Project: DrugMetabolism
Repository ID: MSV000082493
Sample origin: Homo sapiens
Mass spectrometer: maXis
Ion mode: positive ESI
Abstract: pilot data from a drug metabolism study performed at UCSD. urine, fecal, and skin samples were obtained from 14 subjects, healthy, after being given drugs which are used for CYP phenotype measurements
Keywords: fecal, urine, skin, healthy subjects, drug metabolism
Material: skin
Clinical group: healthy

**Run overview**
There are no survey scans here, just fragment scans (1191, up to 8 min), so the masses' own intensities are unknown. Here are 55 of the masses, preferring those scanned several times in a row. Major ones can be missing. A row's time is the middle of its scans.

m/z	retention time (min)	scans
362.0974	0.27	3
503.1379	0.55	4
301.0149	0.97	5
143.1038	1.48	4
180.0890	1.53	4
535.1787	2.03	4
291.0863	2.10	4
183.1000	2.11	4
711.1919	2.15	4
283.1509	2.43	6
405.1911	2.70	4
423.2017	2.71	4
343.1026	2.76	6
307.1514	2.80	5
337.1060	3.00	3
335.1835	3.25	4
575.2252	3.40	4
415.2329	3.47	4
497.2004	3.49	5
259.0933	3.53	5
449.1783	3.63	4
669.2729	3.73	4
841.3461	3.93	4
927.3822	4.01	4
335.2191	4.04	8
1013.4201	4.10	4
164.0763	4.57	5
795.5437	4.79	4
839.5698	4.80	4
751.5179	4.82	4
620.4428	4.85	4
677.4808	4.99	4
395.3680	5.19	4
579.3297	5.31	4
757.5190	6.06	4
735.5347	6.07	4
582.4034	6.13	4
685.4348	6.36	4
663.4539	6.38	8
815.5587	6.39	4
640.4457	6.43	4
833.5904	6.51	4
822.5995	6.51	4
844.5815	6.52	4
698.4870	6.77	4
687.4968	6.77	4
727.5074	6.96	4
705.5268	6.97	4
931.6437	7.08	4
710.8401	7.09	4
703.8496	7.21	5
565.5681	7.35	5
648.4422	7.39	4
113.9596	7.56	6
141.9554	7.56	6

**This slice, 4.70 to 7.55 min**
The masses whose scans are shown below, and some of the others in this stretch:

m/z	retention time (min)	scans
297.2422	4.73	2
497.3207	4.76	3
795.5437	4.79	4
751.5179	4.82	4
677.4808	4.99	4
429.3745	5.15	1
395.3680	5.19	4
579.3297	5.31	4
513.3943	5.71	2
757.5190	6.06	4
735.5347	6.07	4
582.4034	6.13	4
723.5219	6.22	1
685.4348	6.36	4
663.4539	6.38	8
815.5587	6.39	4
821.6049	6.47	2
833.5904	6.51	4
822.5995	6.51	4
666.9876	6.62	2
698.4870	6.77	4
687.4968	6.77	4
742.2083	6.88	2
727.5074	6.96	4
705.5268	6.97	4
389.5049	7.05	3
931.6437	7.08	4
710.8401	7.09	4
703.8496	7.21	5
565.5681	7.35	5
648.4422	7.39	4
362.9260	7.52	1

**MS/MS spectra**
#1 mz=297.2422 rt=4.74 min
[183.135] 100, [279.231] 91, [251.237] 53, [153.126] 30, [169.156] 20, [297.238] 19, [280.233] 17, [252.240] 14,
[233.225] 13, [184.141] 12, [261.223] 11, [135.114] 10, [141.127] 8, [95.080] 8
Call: Likely formula C18H32O3 ([M+H]+, ion C18H33O3+). (p = 0.86).
Peaks: 141.127 C9H17O+ (C9H16O2 lost); 153.126 C10H17O+ (C8H16O2 lost); 169.156 C11H21O+ (C7H12O2 lost); 233.225 C17H29+ (CH2O2 + H2O lost); 251.237 C17H31O+ (CH2O2 lost); 279.231 C18H31O2+ (H2O lost); 297.238 C18H33O3+ (precursor)

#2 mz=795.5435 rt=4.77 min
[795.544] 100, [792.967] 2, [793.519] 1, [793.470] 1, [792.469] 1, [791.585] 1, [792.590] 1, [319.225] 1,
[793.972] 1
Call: Tentative composition C39H80NaO14+. Another ion of the same compound would help confirm this.

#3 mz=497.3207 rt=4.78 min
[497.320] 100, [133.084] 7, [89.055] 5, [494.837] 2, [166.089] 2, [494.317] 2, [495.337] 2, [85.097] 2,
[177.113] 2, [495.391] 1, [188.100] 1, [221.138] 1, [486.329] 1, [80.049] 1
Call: Unassigned.

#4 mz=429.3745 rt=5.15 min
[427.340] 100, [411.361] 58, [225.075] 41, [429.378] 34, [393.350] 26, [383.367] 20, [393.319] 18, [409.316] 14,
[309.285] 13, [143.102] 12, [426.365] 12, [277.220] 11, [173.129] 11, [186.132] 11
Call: Tentative composition C29H49O2+. A better scan would help confirm this. Some main peaks are unassigned, so the spectrum may be mixed.

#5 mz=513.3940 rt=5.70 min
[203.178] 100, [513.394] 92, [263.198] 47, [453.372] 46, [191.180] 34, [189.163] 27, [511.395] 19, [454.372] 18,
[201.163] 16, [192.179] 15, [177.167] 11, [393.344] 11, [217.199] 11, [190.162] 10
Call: The ion is C33H53O4+. (p = 1.00). Likely class: Prenol lipids.
Peaks: 189.163 C14H21+; 191.180 C14H23+; 201.163 C15H21+; 203.178 C15H23+; 263.198 C17H27O2+; 453.372 C31H49O2+ (C2H4O2 lost); 513.394 C33H53O4+ (precursor)

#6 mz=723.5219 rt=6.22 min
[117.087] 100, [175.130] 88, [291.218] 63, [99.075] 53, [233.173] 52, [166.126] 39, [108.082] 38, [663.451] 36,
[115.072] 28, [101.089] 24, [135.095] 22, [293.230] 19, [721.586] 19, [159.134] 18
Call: Low-mass fragments fit 108.082 C7H10N+.

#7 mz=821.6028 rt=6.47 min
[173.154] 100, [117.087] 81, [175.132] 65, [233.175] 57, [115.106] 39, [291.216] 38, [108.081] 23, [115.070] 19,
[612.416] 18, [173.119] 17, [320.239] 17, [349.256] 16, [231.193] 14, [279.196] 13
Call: Low-mass fragments fit 173.154 C10H21O2+, 108.081 C7H10N+.

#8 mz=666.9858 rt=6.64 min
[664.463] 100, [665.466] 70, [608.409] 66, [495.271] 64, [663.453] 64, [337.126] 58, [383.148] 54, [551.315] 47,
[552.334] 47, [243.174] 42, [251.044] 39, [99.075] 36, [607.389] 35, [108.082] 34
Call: Low-mass fragments fit 108.082 C7H10N+.

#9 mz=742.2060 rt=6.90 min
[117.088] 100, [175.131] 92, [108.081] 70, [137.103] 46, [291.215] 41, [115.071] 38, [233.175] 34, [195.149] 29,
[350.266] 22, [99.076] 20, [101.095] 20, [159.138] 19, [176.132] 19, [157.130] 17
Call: Low-mass fragments fit 108.081 C7H10N+.

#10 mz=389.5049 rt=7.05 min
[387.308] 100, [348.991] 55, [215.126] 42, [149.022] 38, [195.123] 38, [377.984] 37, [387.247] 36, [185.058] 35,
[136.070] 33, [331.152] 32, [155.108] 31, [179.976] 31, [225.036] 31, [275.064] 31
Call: Unknown.

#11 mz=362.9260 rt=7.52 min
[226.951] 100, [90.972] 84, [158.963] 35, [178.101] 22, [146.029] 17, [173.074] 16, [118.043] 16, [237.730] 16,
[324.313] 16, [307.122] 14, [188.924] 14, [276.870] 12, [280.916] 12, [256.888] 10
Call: Reads as salt cluster ion. (p = 0.80)

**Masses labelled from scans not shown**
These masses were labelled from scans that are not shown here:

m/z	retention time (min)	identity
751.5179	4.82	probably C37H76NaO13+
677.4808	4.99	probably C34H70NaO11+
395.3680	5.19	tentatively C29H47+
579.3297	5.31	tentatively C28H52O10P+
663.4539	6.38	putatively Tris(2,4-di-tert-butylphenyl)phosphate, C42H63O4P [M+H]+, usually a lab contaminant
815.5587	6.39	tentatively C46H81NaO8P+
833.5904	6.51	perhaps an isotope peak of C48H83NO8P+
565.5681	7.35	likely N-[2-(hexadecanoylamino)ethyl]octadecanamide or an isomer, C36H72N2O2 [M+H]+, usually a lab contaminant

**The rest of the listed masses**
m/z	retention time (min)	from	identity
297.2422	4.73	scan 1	probably C18H32O3 [M+H]+
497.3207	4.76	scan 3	unlabelled
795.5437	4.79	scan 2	tentatively C39H80NaO14+
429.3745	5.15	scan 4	tentatively C29H49O2+ (the spectrum may be mixed)
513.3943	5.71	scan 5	C33H53O4+
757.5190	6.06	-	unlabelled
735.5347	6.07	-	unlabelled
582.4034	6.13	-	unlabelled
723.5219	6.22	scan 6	unlabelled
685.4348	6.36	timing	probably [M+Na]+ of the molecule that gives 663.4539 (putatively Tris(2,4-di-tert-butylphenyl)phosphate), usually a lab contaminant
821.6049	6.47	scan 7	unlabelled
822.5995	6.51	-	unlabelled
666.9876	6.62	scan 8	unlabelled
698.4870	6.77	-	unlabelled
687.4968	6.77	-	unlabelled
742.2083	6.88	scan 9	unlabelled
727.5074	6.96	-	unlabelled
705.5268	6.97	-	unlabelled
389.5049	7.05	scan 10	unlabelled
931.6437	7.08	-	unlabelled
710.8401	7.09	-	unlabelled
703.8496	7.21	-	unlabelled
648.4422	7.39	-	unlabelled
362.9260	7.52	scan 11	probably a salt cluster ion

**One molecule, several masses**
- At 6.38 min, 2 masses probably come from one molecule, putatively Tris(2,4-di-tert-butylphenyl)phosphate (C42H63O4P), usually a lab contaminant: 663.4539 [M+H]+ and 685.4348 [M+Na]+.